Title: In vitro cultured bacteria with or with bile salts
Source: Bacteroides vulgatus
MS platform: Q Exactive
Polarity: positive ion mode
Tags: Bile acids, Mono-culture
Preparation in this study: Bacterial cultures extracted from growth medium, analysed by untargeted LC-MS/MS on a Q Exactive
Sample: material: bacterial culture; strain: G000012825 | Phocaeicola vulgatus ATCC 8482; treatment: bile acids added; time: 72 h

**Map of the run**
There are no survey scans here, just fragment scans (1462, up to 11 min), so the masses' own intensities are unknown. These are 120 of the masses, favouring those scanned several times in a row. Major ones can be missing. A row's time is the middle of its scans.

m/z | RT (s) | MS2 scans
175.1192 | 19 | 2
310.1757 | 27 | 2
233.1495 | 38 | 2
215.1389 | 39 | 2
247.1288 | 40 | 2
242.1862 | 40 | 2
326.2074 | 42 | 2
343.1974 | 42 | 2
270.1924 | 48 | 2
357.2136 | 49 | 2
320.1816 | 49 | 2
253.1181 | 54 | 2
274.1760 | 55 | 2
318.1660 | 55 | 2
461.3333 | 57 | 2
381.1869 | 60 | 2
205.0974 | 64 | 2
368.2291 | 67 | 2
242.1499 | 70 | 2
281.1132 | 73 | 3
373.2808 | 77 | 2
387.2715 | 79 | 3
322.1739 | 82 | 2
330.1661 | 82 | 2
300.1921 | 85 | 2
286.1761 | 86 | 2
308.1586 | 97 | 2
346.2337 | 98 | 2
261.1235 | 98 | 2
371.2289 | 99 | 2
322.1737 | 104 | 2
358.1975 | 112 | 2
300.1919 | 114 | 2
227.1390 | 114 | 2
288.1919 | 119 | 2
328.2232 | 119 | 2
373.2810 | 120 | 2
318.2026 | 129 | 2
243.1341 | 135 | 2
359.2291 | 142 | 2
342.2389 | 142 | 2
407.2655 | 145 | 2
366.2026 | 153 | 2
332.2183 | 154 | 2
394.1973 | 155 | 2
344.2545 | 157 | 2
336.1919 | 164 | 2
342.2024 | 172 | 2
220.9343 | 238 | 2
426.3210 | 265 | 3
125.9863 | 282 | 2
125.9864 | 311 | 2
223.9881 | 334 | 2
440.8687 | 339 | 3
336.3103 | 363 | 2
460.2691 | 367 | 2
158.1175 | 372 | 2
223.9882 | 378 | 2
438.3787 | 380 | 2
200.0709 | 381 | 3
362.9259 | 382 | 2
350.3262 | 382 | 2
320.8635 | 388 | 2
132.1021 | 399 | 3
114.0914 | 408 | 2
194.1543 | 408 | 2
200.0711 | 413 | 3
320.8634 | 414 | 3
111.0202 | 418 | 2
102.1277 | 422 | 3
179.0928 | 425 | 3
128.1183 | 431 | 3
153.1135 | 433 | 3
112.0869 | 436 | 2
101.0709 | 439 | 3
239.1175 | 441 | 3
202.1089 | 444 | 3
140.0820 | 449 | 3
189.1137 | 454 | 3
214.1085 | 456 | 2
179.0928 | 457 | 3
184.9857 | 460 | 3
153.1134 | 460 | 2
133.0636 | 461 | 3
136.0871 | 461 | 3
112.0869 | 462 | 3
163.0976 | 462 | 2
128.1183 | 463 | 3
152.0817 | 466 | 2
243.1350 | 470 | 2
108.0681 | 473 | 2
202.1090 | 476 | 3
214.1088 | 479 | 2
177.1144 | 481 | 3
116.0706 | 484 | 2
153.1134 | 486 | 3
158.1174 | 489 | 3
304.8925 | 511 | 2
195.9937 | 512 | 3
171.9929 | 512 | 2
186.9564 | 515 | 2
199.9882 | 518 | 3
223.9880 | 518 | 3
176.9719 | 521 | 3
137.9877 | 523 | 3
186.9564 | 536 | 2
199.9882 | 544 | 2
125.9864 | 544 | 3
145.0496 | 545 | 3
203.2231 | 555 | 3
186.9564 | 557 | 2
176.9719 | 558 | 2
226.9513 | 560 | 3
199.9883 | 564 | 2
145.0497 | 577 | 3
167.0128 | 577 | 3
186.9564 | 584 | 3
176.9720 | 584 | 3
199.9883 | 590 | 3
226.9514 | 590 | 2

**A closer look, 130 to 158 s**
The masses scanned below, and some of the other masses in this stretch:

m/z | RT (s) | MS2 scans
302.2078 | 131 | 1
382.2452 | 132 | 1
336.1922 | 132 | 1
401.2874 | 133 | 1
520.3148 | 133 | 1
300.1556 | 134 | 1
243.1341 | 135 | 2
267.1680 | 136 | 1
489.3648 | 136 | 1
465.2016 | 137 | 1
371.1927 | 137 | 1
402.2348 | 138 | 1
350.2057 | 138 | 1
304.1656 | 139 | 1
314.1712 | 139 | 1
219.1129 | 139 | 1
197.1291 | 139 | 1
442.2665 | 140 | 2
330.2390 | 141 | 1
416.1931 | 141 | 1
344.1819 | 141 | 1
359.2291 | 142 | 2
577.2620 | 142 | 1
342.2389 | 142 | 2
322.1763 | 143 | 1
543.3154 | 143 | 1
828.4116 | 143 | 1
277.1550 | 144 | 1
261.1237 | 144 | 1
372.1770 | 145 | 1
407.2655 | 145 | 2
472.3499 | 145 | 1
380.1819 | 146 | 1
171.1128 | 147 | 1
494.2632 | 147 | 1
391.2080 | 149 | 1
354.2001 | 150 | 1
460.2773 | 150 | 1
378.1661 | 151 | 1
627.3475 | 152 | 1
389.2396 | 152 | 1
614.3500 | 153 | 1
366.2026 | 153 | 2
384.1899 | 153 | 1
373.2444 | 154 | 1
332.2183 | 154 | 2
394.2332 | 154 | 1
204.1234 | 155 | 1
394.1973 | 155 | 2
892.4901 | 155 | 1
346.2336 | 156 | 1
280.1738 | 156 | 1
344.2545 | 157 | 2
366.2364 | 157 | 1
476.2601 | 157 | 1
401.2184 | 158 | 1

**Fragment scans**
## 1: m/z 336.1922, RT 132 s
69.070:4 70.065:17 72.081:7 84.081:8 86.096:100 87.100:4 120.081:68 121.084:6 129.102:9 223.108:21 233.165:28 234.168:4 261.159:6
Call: Tentatively Leu-Phe-Gly, CC(C)CC(N)C(=O)NC(Cc1ccccc1)C(=O)NCC(=O)O or a related isomer (C17H25N3O4, [M+H]+).
Chance of each structure for C17H25N3O4 [M+H]+: 0.38 Leu-Phe-Gly, CC(C)CC(N)C(=O)NC(Cc1ccccc1)C(=O)NCC(=O)O | 0.07 Ile-Phe-Gly, CCC(C)C(N)C(=O)NC(Cc1ccccc1)C(=O)NCC(=O)O | 0.55 something else
Assigned peaks: m/z 261.159 C15H21N2O2+ (C2H5NO2 lost) | m/z 233.165 C14H21N2O+ | m/z 223.108 C11H15N2O3+ | m/z 129.102 C6H13N2O+ | m/z 120.081 C8H10N+ | m/z 86.096 C5H12N+ | m/z 84.081 C5H10N+ | m/z 72.081 C4H10N+ | m/z 70.065 C4H8N+ | m/z 69.070 C5H9+

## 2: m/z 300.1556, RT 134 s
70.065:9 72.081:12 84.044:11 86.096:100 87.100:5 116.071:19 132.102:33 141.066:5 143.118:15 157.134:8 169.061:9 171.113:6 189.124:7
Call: Likely formula C13H21N3O5 ([M+H]+, ion C13H22N3O5+).
Chance of each structure for C13H21N3O5 [M+H]+: 0.13 CCC(C)C(NC(=O)CNC(=O)C1CCC(=O)N1)C(=O)O (in silico) | 0.87 something else
Assigned peaks: m/z 189.124 C8H17N2O3+ | m/z 171.113 C8H15N2O2+ | m/z 169.061 C7H9N2O3+ | m/z 157.134 C8H17N2O+ | m/z 143.118 C7H15N2O+ | m/z 141.066 C6H9N2O2+ | m/z 132.102 C6H14NO2+ | m/z 116.071 C5H10NO2+ | m/z 86.096 C5H12N+ | m/z 84.044 C4H6NO+ | m/z 72.081 C4H10N+ | m/z 70.065 C4H8N+

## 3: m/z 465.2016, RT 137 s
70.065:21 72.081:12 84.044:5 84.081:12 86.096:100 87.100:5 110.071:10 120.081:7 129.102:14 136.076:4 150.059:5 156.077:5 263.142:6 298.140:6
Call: Likely formula C18H32N4O8S ([M+H]+, ion C18H33N4O8S+).
Assigned peaks: m/z 298.140 C13H20N3O5+ | m/z 263.142 C11H23N2O3S+ | m/z 156.077 C6H10N3O2+ | m/z 150.059 C5H12NO2S+ | m/z 136.076 C8H10NO+ | m/z 129.102 C6H13N2O+ | m/z 120.081 C8H10N+ | m/z 110.071 C5H8N3+ | m/z 86.096 C5H12N+ | m/z 84.081 C5H10N+ | m/z 84.044 C4H6NO+ | m/z 72.081 C4H10N+ | m/z 70.065 C4H8N+

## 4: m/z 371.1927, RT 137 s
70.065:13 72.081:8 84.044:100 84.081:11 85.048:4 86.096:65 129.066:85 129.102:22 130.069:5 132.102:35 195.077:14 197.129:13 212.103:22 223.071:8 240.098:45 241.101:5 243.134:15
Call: Likely formula C16H26N4O6 ([M+H]+, ion C16H27N4O6+).
Chance of each structure for C16H26N4O6 [M+H]+: 0.09 CC(C)CC(NC(=O)C(CCC(N)=O)NC(=O)C1CCC(=O)N1)C(=O)O (in silico) | 0.03 CCC(C)C(NC(=O)C(CCC(N)=O)NC(=O)C1CCC(=O)N1)C(=O)O (in silico) | 0.88 something else
Assigned peaks: m/z 243.134 C11H19N2O4+ | m/z 240.098 C10H14N3O4+ | m/z 223.071 C10H11N2O4+ | m/z 212.103 C9H14N3O3+ | m/z 197.129 C10H17N2O2+ | m/z 195.077 C9H11N2O3+ | m/z 132.102 C6H14NO2+ | m/z 129.102 C6H13N2O+ | m/z 129.066 C5H9N2O2+ | m/z 86.096 C5H12N+ | m/z 84.081 C5H10N+ | m/z 84.044 C4H6NO+ | m/z 72.081 C4H10N+ | m/z 70.065 C4H8N+

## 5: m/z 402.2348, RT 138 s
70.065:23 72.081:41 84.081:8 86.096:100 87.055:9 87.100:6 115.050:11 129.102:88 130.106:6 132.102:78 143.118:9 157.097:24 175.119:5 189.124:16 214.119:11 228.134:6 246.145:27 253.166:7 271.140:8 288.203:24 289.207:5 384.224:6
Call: Likely formula C17H31N5O6 ([M+H]+, ion C17H32N5O6+).
Chance of each structure for C17H31N5O6 [M+H]+: 0.19 CC(C)CC(NC(=O)CNC(=O)CNC(=O)C(NC(=O)CN)C(C)C)C(=O)O (in silico) | 0.81 something else
Assigned peaks: m/z 384.224 C17H30N5O5+ (H2O lost) | m/z 288.203 C12H26N5O3+ | m/z 271.140 C11H19N4O4+ | m/z 246.145 C10H20N3O4+ | m/z 228.134 C10H18N3O3+ | m/z 214.119 C9H16N3O3+ | m/z 189.124 C8H17N2O3+ | m/z 175.119 C6H15N4O2+ | m/z 157.097 C7H13N2O2+ | m/z 143.118 C7H15N2O+ | m/z 132.102 C6H14NO2+ | m/z 129.102 C6H13N2O+ | m/z 115.050 C4H7N2O2+ | m/z 87.055 C3H7N2O+ | m/z 86.096 C5H12N+ | m/z 84.081 C5H10N+ | m/z 72.081 C4H10N+ | m/z 70.065 C4H8N+

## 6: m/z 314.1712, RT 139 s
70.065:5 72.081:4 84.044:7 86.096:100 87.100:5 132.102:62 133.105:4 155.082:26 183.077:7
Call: Likely formula C14H23N3O5 ([M+H]+, ion C14H24N3O5+).
Chance of each structure for C14H23N3O5 [M+H]+: 0.08 CCC(C)C(NC(=O)C(C)NC(=O)C1CCC(=O)N1)C(=O)O (in silico) | 0.03 CC(C)CC(NC(=O)C(C)NC(=O)C1CCC(=O)N1)C(=O)O (in silico) | 0.89 something else
Assigned peaks: m/z 183.077 C8H11N2O3+ | m/z 155.082 C7H11N2O2+ | m/z 132.102 C6H14NO2+ | m/z 86.096 C5H12N+ | m/z 84.044 C4H6NO+ | m/z 72.081 C4H10N+ | m/z 70.065 C4H8N+

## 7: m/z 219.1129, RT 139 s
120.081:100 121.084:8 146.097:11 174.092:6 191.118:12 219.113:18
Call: Composition C12H15N2O2+; not identified further.
Chance of each structure for C12H14N2O2 [M+H]+: 0.46 Cyclo(L-Phe-Ala), CC1NC(=O)C(Cc2ccccc2)NC1=O | 0.54 something else
Assigned peaks: m/z 219.113 C12H15N2O2+ precursor | m/z 191.118 C11H15N2O+ (CO lost) | m/z 174.092 C11H12NO+ (CH3NO lost) | m/z 146.097 C10H12N+ (C2H3NO2 lost) | m/z 120.081 C8H10N+ (C4H5NO2 lost)

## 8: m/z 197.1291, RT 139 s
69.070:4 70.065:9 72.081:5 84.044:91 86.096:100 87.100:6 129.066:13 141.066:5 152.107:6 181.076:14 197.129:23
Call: Composition C10H17N2O2+; not identified further. May be an in-source fragment.
Assigned peaks: m/z 197.129 C10H17N2O2+ precursor | m/z 152.107 C9H14NO+ (CH3NO lost) | m/z 141.066 C6H9N2O2+ (C4H8 lost) | m/z 129.066 C5H9N2O2+ (C5H8 lost) | m/z 86.096 C5H12N+ | m/z 84.044 C4H6NO+ | m/z 72.081 C4H10N+ | m/z 70.065 C4H8N+ | m/z 69.070 C5H9+

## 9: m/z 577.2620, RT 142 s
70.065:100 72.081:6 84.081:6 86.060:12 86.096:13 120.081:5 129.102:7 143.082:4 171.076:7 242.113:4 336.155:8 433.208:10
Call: Tentative formulas, best first: C26H37N6O9+, score 0.14. Fragments with one fitting formula: 171.076 C7H11N2O3+, 129.102 C6H13N2O+, 120.081 C8H10N+, 86.096 C5H12N+, 86.060 C4H8NO+, 84.081 C5H10N+, 72.081 C4H10N+, 70.065 C4H8N+. Commonly read as 70.065 (proline immonium), though other structures fit.

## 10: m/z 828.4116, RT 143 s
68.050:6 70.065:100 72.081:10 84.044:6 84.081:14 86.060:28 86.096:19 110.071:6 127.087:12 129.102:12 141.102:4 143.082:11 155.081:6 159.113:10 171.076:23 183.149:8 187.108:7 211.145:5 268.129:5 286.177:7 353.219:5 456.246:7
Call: Fragments with one fitting formula: 171.076 C7H11N2O3+, 159.113 C7H15N2O2+, 155.081 C7H11N2O2+, 143.082 C6H11N2O2+, 129.102 C6H13N2O+, 127.087 C6H11N2O+, 110.071 C5H8N3+, 86.096 C5H12N+, 86.060 C4H8NO+, 84.081 C5H10N+, 84.044 C4H6NO+, 72.081 C4H10N+, 70.065 C4H8N+, 68.050 C4H6N+. Commonly read as 86.096 (leucine or isoleucine immonium), 70.065 (proline immonium), though other structures fit.

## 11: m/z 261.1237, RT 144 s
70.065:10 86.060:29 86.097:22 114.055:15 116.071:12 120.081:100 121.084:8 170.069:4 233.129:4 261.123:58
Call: Likely cyclo(Phe-4-Hyp), O=C1C(Cc2ccccc2)N=C(O)C2CC(O)CN12 (C14H16N2O3, [M+H]+).
Chance of each structure for C14H16N2O3 [M+H]+: 0.70 cyclo(Phe-4-Hyp), O=C1C(Cc2ccccc2)N=C(O)C2CC(O)CN12 | 0.10 cyclo(-L-Phe-D-6-Hyp), O=C1C(Cc2ccccc2)N=C(O)C2(O)CCCN12 | 0.20 something else
Assigned peaks: m/z 261.123 C14H17N2O3+ precursor | m/z 233.129 C13H17N2O2+ (CO lost) | m/z 120.081 C8H10N+ phenylalanine immonium | m/z 116.071 C5H10NO2+ | m/z 114.055 C5H8NO2+ | m/z 86.097 C5H12N+ | m/z 86.060 C4H8NO+ | m/z 70.065 C4H8N+ pyrrolinium (proline/pyrrolidine immonium)

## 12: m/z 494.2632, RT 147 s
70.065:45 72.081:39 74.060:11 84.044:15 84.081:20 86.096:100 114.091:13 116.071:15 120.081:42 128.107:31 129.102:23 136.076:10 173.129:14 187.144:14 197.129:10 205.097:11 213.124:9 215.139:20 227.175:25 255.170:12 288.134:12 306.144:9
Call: Likely formula C23H35N5O7 ([M+H]+, ion C23H36N5O7+). This scan alone may not settle the call.
Assigned peaks: m/z 306.144 C15H20N3O4+ | m/z 288.134 C15H18N3O3+ | m/z 255.170 C13H23N2O3+ | m/z 227.175 C12H23N2O2+ | m/z 215.139 C10H19N2O3+ | m/z 213.124 C10H17N2O3+ | m/z 205.097 C11H13N2O2+ | m/z 197.129 C10H17N2O2+ | m/z 187.144 C9H19N2O2+ | m/z 173.129 C8H17N2O2+ | m/z 136.076 C8H10NO+ | m/z 129.102 C6H13N2O+ | m/z 128.107 C7H14NO+ | m/z 120.081 C8H10N+ | m/z 116.071 C5H10NO2+ | m/z 114.091 C6H12NO+ | m/z 86.096 C5H12N+ | m/z 84.081 C5H10N+ | m/z 84.044 C4H6NO+ | m/z 74.060 C3H8NO+ | m/z 72.081 C4H10N+ | m/z 70.065 C4H8N+

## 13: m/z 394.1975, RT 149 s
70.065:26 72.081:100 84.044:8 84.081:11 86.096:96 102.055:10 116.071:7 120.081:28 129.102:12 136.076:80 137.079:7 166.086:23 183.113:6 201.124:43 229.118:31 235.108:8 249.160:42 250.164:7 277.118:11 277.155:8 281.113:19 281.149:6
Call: Tentatively Glu-Val-Phe, CC(C)C(NC(=O)C(N)CCC(=O)O)C(=O)NC(Cc1ccccc1)C(=O)O or a related isomer (C19H27N3O6, [M+H]+).
Assigned peaks: m/z 281.149 C14H21N2O4+ | m/z 281.113 C13H17N2O5+ | m/z 277.155 C15H21N2O3+ | m/z 277.118 C14H17N2O4+ | m/z 249.160 C14H21N2O2+ | m/z 235.108 C12H15N2O3+ | m/z 229.118 C10H17N2O4+ | m/z 201.124 C9H17N2O3+ | m/z 183.113 C9H15N2O2+ | m/z 166.086 C9H12NO2+ | m/z 136.076 C8H10NO+ | m/z 129.102 C6H13N2O+ | m/z 120.081 C8H10N+ | m/z 116.071 C5H10NO2+ | m/z 102.055 C4H8NO2+ | m/z 86.096 C5H12N+ | m/z 84.081 C5H10N+ | m/z 84.044 C4H6NO+ | m/z 72.081 C4H10N+ | m/z 70.065 C4H8N+

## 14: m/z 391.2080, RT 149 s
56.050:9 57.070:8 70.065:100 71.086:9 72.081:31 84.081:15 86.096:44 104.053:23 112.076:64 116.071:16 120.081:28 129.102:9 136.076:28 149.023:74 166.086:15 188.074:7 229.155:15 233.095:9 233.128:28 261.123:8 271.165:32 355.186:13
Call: Likely formula C17H30N2O8 ([M+H]+, ion C17H31N2O8+). Class: Carboxylic acids and derivatives.
Assigned peaks: m/z 355.186 C17H27N2O6+ (2 H2O lost) | m/z 271.165 C13H23N2O4+ | m/z 261.123 C14H17N2O3+ | m/z 229.155 C11H21N2O3+ | m/z 166.086 C9H12NO2+ | m/z 149.023 C8H5O3+ | m/z 136.076 C8H10NO+ | m/z 129.102 C6H13N2O+ | m/z 120.081 C8H10N+ | m/z 116.071 C5H10NO2+ | m/z 112.076 C6H10NO+ | m/z 86.096 C5H12N+ | m/z 84.081 C5H10N+ | m/z 72.081 C4H10N+ | m/z 71.086 C5H11+ | m/z 70.065 C4H8N+ | m/z 57.070 C4H9+ | m/z 56.050 C3H6N+

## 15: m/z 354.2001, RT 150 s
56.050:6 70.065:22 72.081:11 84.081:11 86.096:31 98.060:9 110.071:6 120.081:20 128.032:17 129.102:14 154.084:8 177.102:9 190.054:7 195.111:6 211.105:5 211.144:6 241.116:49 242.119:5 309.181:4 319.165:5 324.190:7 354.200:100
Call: Likely formula C15H29N3O5 ([M+Na]+, ion C15H29N3NaO5+).
Assigned peaks: m/z 354.200 C15H29N3NaO5+ precursor | m/z 324.190 C14H27N3NaO4+ (CH2O lost) | m/z 241.116 C9H18N2NaO4+ | m/z 211.144 C11H19N2O2+ | m/z 211.105 C8H16N2NaO3+ | m/z 195.111 C8H16N2NaO2+ | m/z 177.102 C10H13N2O+ | m/z 154.084 C6H13NNaO2+ | m/z 129.102 C6H13N2O+ | m/z 128.032 C3H7NNaO3+ | m/z 120.081 C8H10N+ | m/z 110.071 C5H8N3+ | m/z 98.060 C5H8NO+ | m/z 86.096 C5H12N+ | m/z 84.081 C5H10N+ | m/z 72.081 C4H10N+ | m/z 70.065 C4H8N+ | m/z 56.050 C3H6N+

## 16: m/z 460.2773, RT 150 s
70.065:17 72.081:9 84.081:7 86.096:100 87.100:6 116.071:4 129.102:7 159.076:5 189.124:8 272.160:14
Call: Ion formula probably C20H38N5O7+.
Assigned peaks: m/z 272.160 C12H22N3O4+ | m/z 189.124 C8H17N2O3+ | m/z 159.076 C6H11N2O3+ | m/z 129.102 C6H13N2O+ | m/z 116.071 C5H10NO2+ | m/z 86.096 C5H12N+ | m/z 84.081 C5H10N+ | m/z 72.081 C4H10N+ | m/z 70.065 C4H8N+

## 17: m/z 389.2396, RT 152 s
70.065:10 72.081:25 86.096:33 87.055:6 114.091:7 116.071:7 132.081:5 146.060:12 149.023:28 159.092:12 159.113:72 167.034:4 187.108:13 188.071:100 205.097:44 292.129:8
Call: Likely formula C17H32N4O6 ([M+H]+, ion C17H33N4O6+). This scan alone may not settle the call.
Assigned peaks: m/z 205.097 C11H13N2O2+ | m/z 188.071 C11H10NO2+ | m/z 187.108 C8H15N2O3+ | m/z 167.034 C8H7O4+ | m/z 159.113 C7H15N2O2+ | m/z 159.092 C10H11N2+ | m/z 149.023 C8H5O3+ | m/z 146.060 C9H8NO+ | m/z 132.081 C9H10N+ | m/z 116.071 C5H10NO2+ | m/z 114.091 C6H12NO+ | m/z 87.055 C3H7N2O+ | m/z 86.096 C5H12N+ | m/z 72.081 C4H10N+ | m/z 70.065 C4H8N+

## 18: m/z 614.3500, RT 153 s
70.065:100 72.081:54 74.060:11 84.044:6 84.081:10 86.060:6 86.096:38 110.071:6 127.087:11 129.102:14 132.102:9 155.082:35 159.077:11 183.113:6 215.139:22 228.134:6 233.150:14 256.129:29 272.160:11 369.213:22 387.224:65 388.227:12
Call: Likely formula C27H47N7O9 ([M+H]+, ion C27H48N7O9+).
Assigned peaks: m/z 387.224 C17H31N4O6+ | m/z 272.160 C12H22N3O4+ | m/z 256.129 C11H18N3O4+ | m/z 233.150 C10H21N2O4+ | m/z 228.134 C10H18N3O3+ | m/z 215.139 C10H19N2O3+ | m/z 183.113 C9H15N2O2+ | m/z 159.077 C6H11N2O3+ | m/z 155.082 C7H11N2O2+ | m/z 132.102 C6H14NO2+ | m/z 129.102 C6H13N2O+ | m/z 127.087 C6H11N2O+ | m/z 110.071 C5H8N3+ | m/z 86.096 C5H12N+ | m/z 86.060 C4H8NO+ | m/z 84.081 C5H10N+ | m/z 84.044 C4H6NO+ | m/z 74.060 C3H8NO+ | m/z 72.081 C4H10N+ | m/z 70.065 C4H8N+

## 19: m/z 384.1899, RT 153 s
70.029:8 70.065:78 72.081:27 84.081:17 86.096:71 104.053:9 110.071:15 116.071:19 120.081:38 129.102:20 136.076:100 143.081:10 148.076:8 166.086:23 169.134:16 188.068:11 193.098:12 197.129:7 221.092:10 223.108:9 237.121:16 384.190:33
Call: Fragments with one fitting formula: 169.134 C9H17N2O+, 143.081 C6H11N2O2+, 136.076 C8H10NO+, 129.102 C6H13N2O+, 120.081 C8H10N+, 116.071 C5H10NO2+, 110.071 C5H8N3+, 86.096 C5H12N+, 84.081 C5H10N+, 72.081 C4H10N+, 70.065 C4H8N+, 70.029 C3H4NO+. Commonly read as 136.076 (tyrosine immonium), 120.081 (phenylalanine immonium), 86.096 (leucine or isoleucine immonium), though other structures fit.

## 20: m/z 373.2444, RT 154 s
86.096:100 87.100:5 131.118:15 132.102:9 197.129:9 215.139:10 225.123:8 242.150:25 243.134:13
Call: Tentatively Gln-Leu-Ile, CCC(C)C(NC(=O)C(CC(C)C)NC(=O)C(N)CCC(N)=O)C(=O)O or a related isomer (C17H32N4O5, [M+H]+).
Assigned peaks: m/z 243.134 C11H19N2O4+ | m/z 242.150 C11H20N3O3+ | m/z 225.123 C11H17N2O3+ | m/z 215.139 C10H19N2O3+ | m/z 197.129 C10H17N2O2+ | m/z 132.102 C6H14NO2+ | m/z 131.118 C6H15N2O+ | m/z 86.096 C5H12N+

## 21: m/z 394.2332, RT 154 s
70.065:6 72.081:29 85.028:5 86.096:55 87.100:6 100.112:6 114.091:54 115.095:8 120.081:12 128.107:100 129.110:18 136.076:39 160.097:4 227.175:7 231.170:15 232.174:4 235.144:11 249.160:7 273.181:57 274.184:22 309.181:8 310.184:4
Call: Tentatively Tyr-Val-Ile, CCC(C)C(NC(=O)C(NC(=O)C(N)Cc1ccc(O)cc1)C(C)C)C(=O)O or a related isomer (C20H31N3O5, [M+H]+).
Assigned peaks: m/z 309.181 C16H25N2O4+ (C4H7NO lost) | m/z 273.181 C13H25N2O4+ | m/z 249.160 C14H21N2O2+ | m/z 235.144 C13H19N2O2+ | m/z 231.170 C11H23N2O3+ | m/z 227.175 C12H23N2O2+ | m/z 160.097 C7H14NO3+ | m/z 136.076 C8H10NO+ | m/z 128.107 C7H14NO+ | m/z 120.081 C8H10N+ | m/z 114.091 C6H12NO+ | m/z 100.112 C6H14N+ | m/z 86.096 C5H12N+ | m/z 85.028 C4H5O2+ | m/z 72.081 C4H10N+ | m/z 70.065 C4H8N+

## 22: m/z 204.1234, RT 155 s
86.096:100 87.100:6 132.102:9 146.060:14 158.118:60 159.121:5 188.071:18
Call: Composition C9H18NO4+; not identified further. Class: Carboxylic acids and derivatives.
Assigned peaks: m/z 158.118 C8H16NO2+ (CH2O2 lost) | m/z 132.102 C6H14NO2+ (C3H4O2 lost) | m/z 86.096 C5H12N+

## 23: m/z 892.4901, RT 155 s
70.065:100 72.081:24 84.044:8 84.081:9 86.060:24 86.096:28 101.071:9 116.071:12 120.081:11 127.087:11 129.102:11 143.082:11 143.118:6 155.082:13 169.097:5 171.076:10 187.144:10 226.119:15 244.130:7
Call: Fragments with one fitting formula: 171.076 C7H11N2O3+, 155.082 C7H11N2O2+, 143.118 C7H15N2O+, 143.082 C6H11N2O2+, 129.102 C6H13N2O+, 127.087 C6H11N2O+, 120.081 C8H10N+, 116.071 C5H10NO2+, 101.071 C4H9N2O+, 86.096 C5H12N+, 86.060 C4H8NO+, 84.081 C5H10N+, 84.044 C4H6NO+, 72.081 C4H10N+, 70.065 C4H8N+. Commonly read as 86.096 (leucine or isoleucine immonium), 70.065 (proline immonium), though other structures fit.

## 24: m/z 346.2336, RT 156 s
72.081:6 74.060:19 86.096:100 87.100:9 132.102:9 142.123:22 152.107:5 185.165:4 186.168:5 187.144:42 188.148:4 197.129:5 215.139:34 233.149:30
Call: Likely formula C16H31N3O5 ([M+H]+, ion C16H32N3O5+).
Chance of each structure for C16H31N3O5 [M+H]+: 0.13 Thr-Ile-Ile, CCC(C)C(NC(=O)C(NC(=O)C(N)C(C)O)C(C)CC)C(=O)O | 0.07 Thr-Ile-Leu, CCC(C)C(NC(=O)C(N)C(C)O)C(=O)NC(CC(C)C)C(=O)O | 0.05 Thr-Leu-Ile, CCC(C)C(NC(=O)C(CC(C)C)NC(=O)C(N)C(C)O)C(=O)O | 0.75 something else
Assigned peaks: m/z 233.149 C10H21N2O4+ | m/z 215.139 C10H19N2O3+ | m/z 197.129 C10H17N2O2+ | m/z 187.144 C9H19N2O2+ | m/z 185.165 C10H21N2O+ | m/z 152.107 C9H14NO+ | m/z 142.123 C8H16NO+ | m/z 132.102 C6H14NO2+ | m/z 86.096 C5H12N+ | m/z 74.060 C3H8NO+ | m/z 72.081 C4H10N+

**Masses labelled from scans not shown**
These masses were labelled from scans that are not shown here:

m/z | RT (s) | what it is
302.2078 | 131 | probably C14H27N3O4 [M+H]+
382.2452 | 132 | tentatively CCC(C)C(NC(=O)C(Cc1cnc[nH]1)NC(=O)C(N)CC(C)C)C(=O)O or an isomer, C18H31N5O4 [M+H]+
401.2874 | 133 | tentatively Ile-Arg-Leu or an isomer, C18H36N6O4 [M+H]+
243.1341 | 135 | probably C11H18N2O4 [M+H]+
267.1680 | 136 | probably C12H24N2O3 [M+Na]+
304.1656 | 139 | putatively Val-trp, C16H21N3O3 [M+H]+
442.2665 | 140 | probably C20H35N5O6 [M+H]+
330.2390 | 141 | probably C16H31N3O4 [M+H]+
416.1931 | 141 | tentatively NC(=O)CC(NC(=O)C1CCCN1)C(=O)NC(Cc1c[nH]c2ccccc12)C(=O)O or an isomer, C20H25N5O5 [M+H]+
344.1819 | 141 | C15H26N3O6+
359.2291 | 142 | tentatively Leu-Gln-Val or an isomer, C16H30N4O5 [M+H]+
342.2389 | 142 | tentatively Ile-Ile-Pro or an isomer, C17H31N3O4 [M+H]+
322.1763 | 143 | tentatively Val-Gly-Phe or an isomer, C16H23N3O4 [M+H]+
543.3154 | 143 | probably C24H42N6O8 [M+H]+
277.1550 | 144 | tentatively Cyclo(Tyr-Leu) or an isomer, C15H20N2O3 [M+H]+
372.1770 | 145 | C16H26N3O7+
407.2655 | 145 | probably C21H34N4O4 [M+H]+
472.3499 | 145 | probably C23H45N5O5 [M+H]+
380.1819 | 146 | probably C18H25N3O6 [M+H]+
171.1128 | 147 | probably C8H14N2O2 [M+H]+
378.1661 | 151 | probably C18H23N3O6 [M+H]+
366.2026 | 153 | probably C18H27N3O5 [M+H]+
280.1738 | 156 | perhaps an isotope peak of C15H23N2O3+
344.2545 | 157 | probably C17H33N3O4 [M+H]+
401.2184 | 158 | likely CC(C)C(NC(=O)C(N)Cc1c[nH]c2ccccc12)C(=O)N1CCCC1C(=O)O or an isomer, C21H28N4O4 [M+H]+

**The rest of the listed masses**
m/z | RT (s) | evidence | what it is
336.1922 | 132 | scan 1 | tentatively Leu-Phe-Gly or an isomer, C17H25N3O4 [M+H]+
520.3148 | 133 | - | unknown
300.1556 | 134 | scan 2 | probably C13H21N3O5 [M+H]+
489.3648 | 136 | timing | probably [2M+H]+ of the molecule that gives 267.1680 (C12H24N2O3)
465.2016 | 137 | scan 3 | probably C18H32N4O8S [M+H]+
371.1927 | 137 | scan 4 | probably C16H26N4O6 [M+H]+
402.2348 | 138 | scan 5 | probably C17H31N5O6 [M+H]+
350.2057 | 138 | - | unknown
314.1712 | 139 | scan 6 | probably C14H23N3O5 [M+H]+
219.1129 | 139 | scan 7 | C12H15N2O2+
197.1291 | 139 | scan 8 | C10H17N2O2+
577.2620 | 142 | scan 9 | unknown
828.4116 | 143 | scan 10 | unknown
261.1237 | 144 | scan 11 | likely cyclo(Phe-4-Hyp), C14H16N2O3 [M+H]+
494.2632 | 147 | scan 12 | probably C23H35N5O7 [M+H]+
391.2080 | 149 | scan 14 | probably C17H30N2O8 [M+H]+
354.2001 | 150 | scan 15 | probably C15H29N3O5 [M+Na]+
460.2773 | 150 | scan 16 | tentatively C20H38N5O7+
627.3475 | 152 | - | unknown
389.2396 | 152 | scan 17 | probably C17H32N4O6 [M+H]+
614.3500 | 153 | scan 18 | probably C27H47N7O9 [M+H]+
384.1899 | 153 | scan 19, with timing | probably [M+K]+ of the molecule that gives 346.2336 (C16H31N3O5)
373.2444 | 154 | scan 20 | tentatively Gln-Leu-Ile or an isomer, C17H32N4O5 [M+H]+
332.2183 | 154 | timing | probably [M+H]+ of the molecule that gives 354.2001 (C15H29N3O5)
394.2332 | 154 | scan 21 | tentatively Tyr-Val-Ile or an isomer, C20H31N3O5 [M+H]+
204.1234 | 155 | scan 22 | C9H18NO4+
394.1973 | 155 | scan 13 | tentatively Glu-Val-Phe or an isomer, C19H27N3O6 [M+H]+
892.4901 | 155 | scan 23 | unknown
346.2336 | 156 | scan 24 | probably C16H31N3O5 [M+H]+
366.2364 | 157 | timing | probably [M+Na]+ of the molecule that gives 344.2545 (C17H33N3O4)
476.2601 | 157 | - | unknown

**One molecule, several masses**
- At 136 s, 2 masses probably come from one molecule, C12H24N2O3: 267.1680 [M+Na]+ and 489.3648 [2M+H]+.
- At 150 s, 2 masses probably come from one molecule, C15H29N3O5: 354.2001 [M+Na]+ and 332.2183 [M+H]+.
- At 156 s, 2 masses probably come from one molecule, C16H31N3O5: 346.2336 [M+H]+ and 384.1899 [M+K]+.
- At 157 s, 2 masses probably come from one molecule, C17H33N3O4: 344.2545 [M+H]+ and 366.2364 [M+Na]+.